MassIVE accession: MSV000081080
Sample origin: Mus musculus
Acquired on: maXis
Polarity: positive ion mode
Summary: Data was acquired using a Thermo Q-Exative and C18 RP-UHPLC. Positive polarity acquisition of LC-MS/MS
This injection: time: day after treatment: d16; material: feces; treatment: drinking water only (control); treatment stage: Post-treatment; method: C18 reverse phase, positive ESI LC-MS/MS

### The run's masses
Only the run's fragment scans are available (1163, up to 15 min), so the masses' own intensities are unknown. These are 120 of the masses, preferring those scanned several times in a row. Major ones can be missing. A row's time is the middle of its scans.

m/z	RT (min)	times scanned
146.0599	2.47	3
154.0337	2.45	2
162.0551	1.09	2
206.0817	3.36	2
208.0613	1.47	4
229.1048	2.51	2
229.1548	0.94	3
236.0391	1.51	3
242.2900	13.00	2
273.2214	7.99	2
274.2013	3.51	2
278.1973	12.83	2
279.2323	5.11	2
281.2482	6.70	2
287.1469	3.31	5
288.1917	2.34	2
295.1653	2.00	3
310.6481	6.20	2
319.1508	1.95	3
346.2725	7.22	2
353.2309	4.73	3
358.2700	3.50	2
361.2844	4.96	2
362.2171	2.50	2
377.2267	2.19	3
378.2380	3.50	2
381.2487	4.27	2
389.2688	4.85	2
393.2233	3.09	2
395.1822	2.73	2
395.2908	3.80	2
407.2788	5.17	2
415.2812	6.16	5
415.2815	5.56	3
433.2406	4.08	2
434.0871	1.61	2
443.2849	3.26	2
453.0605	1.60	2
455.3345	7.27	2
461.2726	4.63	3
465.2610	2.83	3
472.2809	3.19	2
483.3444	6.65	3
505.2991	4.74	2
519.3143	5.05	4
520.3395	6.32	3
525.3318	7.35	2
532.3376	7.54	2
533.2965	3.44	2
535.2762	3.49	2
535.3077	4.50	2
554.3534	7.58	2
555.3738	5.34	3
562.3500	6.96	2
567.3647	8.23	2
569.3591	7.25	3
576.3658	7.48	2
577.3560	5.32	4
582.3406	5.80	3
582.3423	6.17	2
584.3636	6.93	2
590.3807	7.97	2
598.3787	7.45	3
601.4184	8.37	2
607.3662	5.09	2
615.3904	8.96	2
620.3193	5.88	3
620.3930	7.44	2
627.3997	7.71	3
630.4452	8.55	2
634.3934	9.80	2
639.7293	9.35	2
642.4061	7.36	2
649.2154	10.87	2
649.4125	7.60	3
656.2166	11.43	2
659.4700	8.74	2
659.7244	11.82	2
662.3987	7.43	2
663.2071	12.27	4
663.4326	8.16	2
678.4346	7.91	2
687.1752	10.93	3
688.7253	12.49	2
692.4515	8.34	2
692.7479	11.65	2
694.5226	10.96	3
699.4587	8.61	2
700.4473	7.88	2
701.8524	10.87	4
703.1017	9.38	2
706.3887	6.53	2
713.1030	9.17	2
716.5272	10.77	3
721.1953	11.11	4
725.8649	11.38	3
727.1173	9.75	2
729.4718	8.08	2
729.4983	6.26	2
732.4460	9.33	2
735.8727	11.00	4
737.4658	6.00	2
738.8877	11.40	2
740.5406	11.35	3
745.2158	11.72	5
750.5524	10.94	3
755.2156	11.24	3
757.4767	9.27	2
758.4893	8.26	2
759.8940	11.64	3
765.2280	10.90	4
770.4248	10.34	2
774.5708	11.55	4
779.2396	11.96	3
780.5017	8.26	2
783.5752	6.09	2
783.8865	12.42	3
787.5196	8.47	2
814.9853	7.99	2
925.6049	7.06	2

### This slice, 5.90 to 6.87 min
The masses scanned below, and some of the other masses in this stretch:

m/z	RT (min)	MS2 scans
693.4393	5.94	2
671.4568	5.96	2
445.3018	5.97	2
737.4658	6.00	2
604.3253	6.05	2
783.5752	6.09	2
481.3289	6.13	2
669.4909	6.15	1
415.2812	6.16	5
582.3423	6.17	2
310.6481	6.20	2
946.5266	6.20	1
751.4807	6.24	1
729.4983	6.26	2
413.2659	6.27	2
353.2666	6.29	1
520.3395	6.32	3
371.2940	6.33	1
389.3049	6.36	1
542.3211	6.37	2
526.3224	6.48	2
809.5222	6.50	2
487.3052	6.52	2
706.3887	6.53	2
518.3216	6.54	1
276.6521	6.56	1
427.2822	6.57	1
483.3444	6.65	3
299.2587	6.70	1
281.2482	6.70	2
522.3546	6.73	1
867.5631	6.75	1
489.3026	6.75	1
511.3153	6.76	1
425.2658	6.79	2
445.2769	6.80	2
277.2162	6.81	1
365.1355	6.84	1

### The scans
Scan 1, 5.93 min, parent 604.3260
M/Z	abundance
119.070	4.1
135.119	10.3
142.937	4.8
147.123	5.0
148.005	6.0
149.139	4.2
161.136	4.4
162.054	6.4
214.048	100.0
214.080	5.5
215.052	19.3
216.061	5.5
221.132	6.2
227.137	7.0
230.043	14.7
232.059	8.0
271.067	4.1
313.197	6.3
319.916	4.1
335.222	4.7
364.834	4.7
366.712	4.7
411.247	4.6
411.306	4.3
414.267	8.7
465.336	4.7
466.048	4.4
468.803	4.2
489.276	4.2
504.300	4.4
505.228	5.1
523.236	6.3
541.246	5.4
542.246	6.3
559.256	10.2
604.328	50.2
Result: Best ion formula, uncertain: C34H47NNaO7+. This ion alone may not settle the call.
Fragment ions: 119.070 C5H11O3+; 214.048 C10H9NNaO3+; 335.222 C20H31O4+; 411.247 C24H36NaO4+; 604.328 C34H47NNaO7+ precursor

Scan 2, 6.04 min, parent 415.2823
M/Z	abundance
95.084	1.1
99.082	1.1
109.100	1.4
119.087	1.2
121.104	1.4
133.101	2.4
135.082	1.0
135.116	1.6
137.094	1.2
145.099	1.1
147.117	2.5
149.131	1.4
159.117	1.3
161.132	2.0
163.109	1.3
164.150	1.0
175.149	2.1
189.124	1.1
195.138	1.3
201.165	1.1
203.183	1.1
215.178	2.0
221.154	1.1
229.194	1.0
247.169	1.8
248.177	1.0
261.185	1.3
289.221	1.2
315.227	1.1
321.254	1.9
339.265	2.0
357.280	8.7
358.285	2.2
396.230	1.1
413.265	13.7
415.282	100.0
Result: Ion formula C24H40NaO4+; adduct and structure open.
Fragment ions: 109.100 C8H13+; 119.087 C9H11+; 133.101 C10H13+; 135.116 C10H15+; 137.094 C7H14NaO+; 147.117 C11H15+; 159.117 C12H15+; 161.132 C12H17+; 163.109 C9H16NaO+; 175.149 C13H19+; 189.124 C11H18NaO+; 195.138 C12H19O2+; 201.165 C15H21+; 221.154 C14H21O2+; 247.169 C16H23O2+; 261.185 C17H25O2+; 315.227 C19H32NaO2+; 339.265 C22H36NaO+; 357.280 C24H37O2+; 415.282 C24H40NaO4+ precursor

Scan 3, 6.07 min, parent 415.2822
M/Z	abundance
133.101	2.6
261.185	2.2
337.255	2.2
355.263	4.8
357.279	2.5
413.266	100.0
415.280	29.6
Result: Ion formula C24H40NaO4+; adduct and structure open.

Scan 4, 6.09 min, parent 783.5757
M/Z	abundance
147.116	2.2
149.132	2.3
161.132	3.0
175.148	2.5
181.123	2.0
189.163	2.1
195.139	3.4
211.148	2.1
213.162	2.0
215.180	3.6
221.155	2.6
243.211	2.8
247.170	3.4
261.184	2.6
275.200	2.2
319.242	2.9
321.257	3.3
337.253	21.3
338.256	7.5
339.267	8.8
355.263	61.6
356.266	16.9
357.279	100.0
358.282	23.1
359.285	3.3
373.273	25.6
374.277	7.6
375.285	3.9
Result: Tentatively CC(CCC(=O)O)C1CCC2C3C(O)CC4CC(OC(=O)CCC(C)C5CCC6C7C(O)CC8CC(O)CCC8(C)C7CC(O)C56C)CCC4(C)C3CCC12C or a related isomer (C48H78O8, [M+H]+).
Possible structures for C48H78O8 [M+H]+ (probability): 0.38 CC(CCC(=O)O)C1CCC2C3C(O)CC4CC(OC(=O)CCC(C)C5CCC6C7C(O)CC8CC(O)CCC8(C)C7CC(O)C56C)CCC4(C)C3CCC12C; 0.10 CC(CCC(=O)OC1CCC2(C)C(C1)CC(O)C1C2CC(O)C2(C)C(C(C)CCC(=O)O)CCC12)C1CCC2C3CCC4CC(O)CCC4(C)C3CC(O)C12C; 0.07 CC(CCC(=O)OC1CCC2(C)C(C1)CC(O)C1C2CC(O)C2(C)C(C(C)CCC(=O)O)CCC12)C1CCC2C3C(O)CC4CC(O)CCC4(C)C3CCC12C; 0.45 other
Fragment ions: 337.253 C24H33O+; 339.267 C24H35O+; 355.263 C24H35O2+; 357.279 C24H37O2+; 373.273 C24H37O3+

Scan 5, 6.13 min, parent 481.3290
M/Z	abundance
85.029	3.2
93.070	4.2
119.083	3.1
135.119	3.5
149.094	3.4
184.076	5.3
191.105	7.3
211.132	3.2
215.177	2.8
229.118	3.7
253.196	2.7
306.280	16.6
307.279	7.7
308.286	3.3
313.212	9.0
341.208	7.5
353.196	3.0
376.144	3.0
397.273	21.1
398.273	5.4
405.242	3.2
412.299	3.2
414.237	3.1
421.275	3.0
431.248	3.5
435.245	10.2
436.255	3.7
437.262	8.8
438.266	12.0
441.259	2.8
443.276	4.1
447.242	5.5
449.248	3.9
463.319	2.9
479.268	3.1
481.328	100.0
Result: Mass differences fit H2O to 463.319. Fragments with one fitting formula: 93.070 C7H9+, 85.029 C4H5O2+.

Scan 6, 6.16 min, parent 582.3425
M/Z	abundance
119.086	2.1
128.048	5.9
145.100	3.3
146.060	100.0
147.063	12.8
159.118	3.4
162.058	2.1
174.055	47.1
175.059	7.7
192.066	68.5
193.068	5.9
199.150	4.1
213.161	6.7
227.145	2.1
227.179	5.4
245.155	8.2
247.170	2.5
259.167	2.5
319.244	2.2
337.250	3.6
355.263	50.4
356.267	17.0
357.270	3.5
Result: Likely formula C34H47NO7 ([M+H]+, ion C34H48NO7+). Likely class: Steroids and steroid derivatives. A better scan would help confirm this.
Possible structures for C34H47NO7 [M+H]+ (probability): 0.15 CC(CCC(=O)O)C1CCC2C3C(O)CC4CC(OC(=O)CC5C(=O)Nc6ccccc65)CCC4(C)C3CC(O)C12C (in silico); 0.85 other
Fragment ions: 128.048 C9H6N+; 146.060 C9H8NO+; 174.055 C10H8NO2+; 192.066 C10H10NO3+; 199.150 C15H19+; 227.179 C17H23+; 245.155 C16H21O2+; 355.263 C24H35O2+

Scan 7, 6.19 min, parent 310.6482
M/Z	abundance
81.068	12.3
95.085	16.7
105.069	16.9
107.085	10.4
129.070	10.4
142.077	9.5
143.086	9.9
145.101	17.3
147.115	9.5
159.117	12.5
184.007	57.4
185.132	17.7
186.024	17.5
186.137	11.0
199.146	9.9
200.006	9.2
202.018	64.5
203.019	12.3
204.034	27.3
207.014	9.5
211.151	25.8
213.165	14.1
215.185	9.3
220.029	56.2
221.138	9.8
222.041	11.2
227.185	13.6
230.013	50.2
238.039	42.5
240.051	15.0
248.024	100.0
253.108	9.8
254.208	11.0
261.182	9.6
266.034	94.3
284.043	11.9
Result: No confident match or formula.

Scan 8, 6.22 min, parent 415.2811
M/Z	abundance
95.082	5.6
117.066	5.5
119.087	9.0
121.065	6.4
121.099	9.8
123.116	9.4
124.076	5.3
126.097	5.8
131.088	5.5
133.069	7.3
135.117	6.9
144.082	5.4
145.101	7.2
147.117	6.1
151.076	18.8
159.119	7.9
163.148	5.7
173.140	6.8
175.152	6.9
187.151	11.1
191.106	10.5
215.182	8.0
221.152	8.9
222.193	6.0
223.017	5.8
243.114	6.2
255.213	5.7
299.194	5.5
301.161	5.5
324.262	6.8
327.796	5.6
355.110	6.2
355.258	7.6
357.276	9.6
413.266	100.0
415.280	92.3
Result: Best ion formula, uncertain: C24H40NaO4+.

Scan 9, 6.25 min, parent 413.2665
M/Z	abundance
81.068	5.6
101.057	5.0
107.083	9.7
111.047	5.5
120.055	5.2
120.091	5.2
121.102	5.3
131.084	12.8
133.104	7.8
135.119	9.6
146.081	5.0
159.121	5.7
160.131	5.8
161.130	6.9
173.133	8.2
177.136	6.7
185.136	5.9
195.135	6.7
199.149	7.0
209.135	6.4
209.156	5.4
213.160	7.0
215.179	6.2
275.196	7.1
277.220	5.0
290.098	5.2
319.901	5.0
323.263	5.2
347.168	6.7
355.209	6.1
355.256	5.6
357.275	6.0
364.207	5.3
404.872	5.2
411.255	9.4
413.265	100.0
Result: Ion formula C24H38NaO4+; adduct and structure open.

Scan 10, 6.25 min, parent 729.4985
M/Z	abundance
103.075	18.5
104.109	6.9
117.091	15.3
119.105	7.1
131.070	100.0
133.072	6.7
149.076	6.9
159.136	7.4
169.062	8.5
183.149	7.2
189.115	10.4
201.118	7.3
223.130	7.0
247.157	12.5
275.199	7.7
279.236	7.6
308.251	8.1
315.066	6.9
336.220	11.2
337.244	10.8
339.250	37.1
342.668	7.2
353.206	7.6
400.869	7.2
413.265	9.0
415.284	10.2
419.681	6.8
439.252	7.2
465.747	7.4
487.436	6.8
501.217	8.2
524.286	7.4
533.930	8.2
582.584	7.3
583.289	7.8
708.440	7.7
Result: Best ion formula, uncertain: C36H73O14+. A better scan would help confirm this.
Possible structures for C36H72O14 [M+H]+ (probability): 0.15 CC(O)COC(C)COC(C)COC(C)COC(C)COC(C)COC(C)COC(C)COC(C)COC(C)COC(C)COCCC(=O)O; 0.85 other
Fragment ions: 103.075 C5H11O2+; 117.091 C6H13O2+; 131.070 C6H11O3+; 275.199 C18H27O2+; 339.250 C20H35O4+; 439.252 C20H39O10+; 487.436 C29H59O5+

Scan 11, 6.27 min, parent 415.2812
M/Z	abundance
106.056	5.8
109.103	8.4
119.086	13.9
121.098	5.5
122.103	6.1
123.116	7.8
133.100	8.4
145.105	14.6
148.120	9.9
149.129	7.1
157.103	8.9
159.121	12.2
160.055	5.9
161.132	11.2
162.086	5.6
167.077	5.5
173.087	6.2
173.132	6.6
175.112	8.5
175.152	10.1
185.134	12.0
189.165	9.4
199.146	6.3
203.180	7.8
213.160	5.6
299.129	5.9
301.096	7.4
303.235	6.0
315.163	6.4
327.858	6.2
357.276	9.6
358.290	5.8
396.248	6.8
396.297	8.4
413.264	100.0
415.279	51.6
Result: Best ion formula, uncertain: C24H40NaO4+.

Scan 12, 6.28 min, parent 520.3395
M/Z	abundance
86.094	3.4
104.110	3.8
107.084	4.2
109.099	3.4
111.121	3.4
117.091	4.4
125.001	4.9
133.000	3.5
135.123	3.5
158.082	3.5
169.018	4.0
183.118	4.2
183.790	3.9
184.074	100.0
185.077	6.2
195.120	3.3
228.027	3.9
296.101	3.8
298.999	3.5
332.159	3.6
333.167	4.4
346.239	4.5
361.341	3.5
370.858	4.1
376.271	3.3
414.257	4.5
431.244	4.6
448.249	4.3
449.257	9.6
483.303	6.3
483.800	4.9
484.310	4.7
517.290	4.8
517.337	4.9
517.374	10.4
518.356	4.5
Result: Likely formula C26H50NO7P ([M+H]+, ion C26H51NO7P+).
Fragment ions: 117.091 C6H13O2+; 125.001 C2H6O4P+; 183.118 C14H15+; 184.074 C5H15NO4P+; 448.249 C21H39NO7P+

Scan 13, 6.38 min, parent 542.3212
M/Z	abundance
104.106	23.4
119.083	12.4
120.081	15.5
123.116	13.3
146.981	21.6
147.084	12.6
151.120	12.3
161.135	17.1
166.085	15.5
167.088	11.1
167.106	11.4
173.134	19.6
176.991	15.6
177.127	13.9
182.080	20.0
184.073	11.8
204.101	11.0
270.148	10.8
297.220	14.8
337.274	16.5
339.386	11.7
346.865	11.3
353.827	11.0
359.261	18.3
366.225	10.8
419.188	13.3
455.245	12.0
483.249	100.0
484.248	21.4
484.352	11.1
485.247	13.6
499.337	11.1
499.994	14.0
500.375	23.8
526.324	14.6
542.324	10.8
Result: Comes out with scan 12, and the two masses fit one molecule, C26H50NO7P, as [M+H]+ there and [M+Na]+ here. So this ion is probably C26H50NNaO7P+.
Fragment ions: 104.106 C5H14NO+; 120.081 C8H10N+; 146.981 C2H5NaO4P+; 166.085 C9H12NO2+; 173.134 C13H17+; 176.991 C3H7NaO5P+; 177.127 C12H17O+; 337.274 C21H37O3+; 483.249 C23H41NaO7P+; 542.324 C26H50NNaO7P+ precursor

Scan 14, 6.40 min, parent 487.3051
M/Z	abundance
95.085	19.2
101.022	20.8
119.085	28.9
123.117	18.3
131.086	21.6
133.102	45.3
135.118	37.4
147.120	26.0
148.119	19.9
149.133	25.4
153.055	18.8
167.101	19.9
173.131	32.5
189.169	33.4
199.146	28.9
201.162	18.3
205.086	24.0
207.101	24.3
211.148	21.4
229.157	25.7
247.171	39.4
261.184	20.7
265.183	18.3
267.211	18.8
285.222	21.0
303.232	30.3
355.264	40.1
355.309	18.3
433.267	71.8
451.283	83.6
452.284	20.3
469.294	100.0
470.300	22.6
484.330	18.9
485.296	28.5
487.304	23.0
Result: Best ion formula, uncertain: C29H43O6+.
Fragment ions: 95.085 C7H11+; 101.022 C4H5O3+; 119.085 C9H11+; 123.117 C9H15+; 131.086 C10H11+; 133.102 C10H13+; 149.133 C11H17+; 153.055 C8H9O3+; 173.131 C13H17+; 201.162 C15H21+; 205.086 C12H13O3+; 207.101 C12H15O3+; 211.148 C16H19+; 229.157 C16H21O+; 247.171 C16H23O2+; 261.184 C17H25O2+; 267.211 C20H27+; 285.222 C20H29O+; 303.232 C20H31O2+; 355.264 C24H35O2+; 451.283 C29H39O4+; 469.294 C29H41O5+; 487.304 C29H43O6+ precursor

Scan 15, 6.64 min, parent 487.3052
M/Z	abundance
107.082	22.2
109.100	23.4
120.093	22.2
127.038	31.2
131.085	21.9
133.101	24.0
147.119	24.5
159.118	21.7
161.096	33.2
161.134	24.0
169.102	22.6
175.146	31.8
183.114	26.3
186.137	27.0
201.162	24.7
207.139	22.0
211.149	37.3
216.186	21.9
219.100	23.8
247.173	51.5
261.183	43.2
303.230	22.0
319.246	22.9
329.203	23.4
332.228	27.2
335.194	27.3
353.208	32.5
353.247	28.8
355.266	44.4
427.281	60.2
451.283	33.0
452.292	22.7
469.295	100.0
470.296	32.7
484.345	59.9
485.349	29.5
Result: Best ion formula, uncertain: C29H43O6+.
Possible structures for C29H42O6 [M+H]+ (probability): 0.45 Kendomycin, CC1=CC(C)CCC2OC(C3=C(O)C(=O)C(C)=C4OC(O)(C=C43)C(C)CC(C)C1)C(C)C(O)C2C; 0.55 other
Fragment ions: 127.038 C6H7O3+; 131.085 C10H11+; 133.101 C10H13+; 159.118 C12H15+; 161.096 C11H13O+; 169.102 C13H13+; 207.139 C13H19O2+; 211.149 C16H19+; 219.100 C13H15O3+; 261.183 C17H25O2+; 303.230 C20H31O2+; 319.246 C17H35O5+; 353.208 C23H29O3+; 353.247 C24H33O2+; 355.266 C24H35O2+; 427.281 C27H39O4+; 451.283 C29H39O4+; 469.295 C29H41O5+

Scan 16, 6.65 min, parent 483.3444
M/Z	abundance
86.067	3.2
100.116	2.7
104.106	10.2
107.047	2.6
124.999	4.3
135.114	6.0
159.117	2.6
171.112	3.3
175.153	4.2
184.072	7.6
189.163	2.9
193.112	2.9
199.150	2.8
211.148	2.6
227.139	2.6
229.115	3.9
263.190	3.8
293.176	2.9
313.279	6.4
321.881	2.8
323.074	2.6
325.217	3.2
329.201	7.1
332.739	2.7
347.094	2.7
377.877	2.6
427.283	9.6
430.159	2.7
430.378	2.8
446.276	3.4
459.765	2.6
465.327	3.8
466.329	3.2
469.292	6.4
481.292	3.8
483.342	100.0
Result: Mass differences fit C4H8 to 427.283. Fragments with one fitting formula: 159.117 C12H15+, 104.106 C5H14NO+.

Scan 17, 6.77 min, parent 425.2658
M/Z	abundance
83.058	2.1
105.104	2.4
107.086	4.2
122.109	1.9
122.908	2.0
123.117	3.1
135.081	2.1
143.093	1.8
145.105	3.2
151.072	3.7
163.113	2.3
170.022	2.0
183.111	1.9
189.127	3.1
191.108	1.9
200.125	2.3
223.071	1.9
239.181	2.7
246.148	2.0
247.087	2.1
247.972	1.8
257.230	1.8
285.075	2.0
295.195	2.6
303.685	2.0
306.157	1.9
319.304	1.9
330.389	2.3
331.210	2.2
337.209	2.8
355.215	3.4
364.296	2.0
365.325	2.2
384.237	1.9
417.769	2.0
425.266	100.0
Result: Best ion formula, uncertain: C25H38NaO4+. A better scan would help confirm this.

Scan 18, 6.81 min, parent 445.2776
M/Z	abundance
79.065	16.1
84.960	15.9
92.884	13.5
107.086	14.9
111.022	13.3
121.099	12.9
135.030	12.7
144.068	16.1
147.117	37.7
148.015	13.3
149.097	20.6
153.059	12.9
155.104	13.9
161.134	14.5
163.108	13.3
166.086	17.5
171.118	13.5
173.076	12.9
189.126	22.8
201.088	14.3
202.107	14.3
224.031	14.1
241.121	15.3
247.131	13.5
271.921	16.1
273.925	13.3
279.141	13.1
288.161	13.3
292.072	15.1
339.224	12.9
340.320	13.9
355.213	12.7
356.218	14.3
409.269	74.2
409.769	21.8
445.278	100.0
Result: Fragments with one fitting formula: 171.118 C13H15+, 161.134 C12H17+, 149.097 C10H13O+, 147.117 C11H15+, 107.086 C8H11+.

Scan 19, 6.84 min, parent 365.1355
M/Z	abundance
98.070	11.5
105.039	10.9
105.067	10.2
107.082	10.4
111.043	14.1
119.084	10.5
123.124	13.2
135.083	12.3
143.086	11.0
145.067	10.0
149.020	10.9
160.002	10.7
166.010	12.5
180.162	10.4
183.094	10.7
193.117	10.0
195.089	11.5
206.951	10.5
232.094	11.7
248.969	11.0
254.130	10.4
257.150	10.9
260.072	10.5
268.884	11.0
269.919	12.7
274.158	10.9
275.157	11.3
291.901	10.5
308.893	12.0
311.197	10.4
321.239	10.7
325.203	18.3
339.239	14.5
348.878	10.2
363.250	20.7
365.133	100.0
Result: Best ion formula, uncertain: C20H22NaO5+. Some main peaks are unassigned, so the spectrum may be mixed.

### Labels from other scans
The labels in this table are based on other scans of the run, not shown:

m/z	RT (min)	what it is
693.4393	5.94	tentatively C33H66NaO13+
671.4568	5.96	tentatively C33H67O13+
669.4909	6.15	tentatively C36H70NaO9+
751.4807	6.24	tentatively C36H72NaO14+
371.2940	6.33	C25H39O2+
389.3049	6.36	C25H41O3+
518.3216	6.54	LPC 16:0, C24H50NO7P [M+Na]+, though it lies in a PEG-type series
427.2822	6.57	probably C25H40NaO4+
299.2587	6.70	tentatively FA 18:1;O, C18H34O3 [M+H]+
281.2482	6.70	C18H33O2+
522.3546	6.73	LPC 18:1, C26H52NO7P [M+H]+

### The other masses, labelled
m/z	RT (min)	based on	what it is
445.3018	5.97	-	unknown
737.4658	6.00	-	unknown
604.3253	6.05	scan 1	tentatively C34H47NNaO7+
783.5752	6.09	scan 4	tentatively CC(CCC(=O)O)C1CCC2C3C(O)CC4CC(OC(=O)CCC(C)C5CCC6C7C(O)CC8CC(O)CCC8(C)C7CC(O)C56C)CCC4(C)C3CCC12C or an isomer, C48H78O8 [M+H]+
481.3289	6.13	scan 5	unknown
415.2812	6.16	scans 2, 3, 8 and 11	C24H40NaO4+
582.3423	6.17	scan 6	probably C34H47NO7 [M+H]+
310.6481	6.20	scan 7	unknown
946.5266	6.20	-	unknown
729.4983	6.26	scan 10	tentatively C36H73O14+
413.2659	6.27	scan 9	probably C24H38NaO4+
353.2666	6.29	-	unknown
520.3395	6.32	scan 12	probably C26H50NO7P [M+H]+
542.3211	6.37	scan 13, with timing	probably [M+Na]+ of the molecule that gives 520.3395 (C26H50NO7P)
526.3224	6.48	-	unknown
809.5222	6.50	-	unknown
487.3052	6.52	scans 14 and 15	tentatively C29H43O6+
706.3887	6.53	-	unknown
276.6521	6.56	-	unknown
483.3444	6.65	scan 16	unknown
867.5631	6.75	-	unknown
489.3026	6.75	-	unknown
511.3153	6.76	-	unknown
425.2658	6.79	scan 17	tentatively C25H38NaO4+
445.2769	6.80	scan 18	unknown
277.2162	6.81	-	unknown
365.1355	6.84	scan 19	tentatively C20H22NaO5+ (the spectrum may be mixed)

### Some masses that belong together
- At 6.32 min, 2 masses probably come from one molecule, C26H50NO7P: 520.3395 [M+H]+ and 542.3211 [M+Na]+.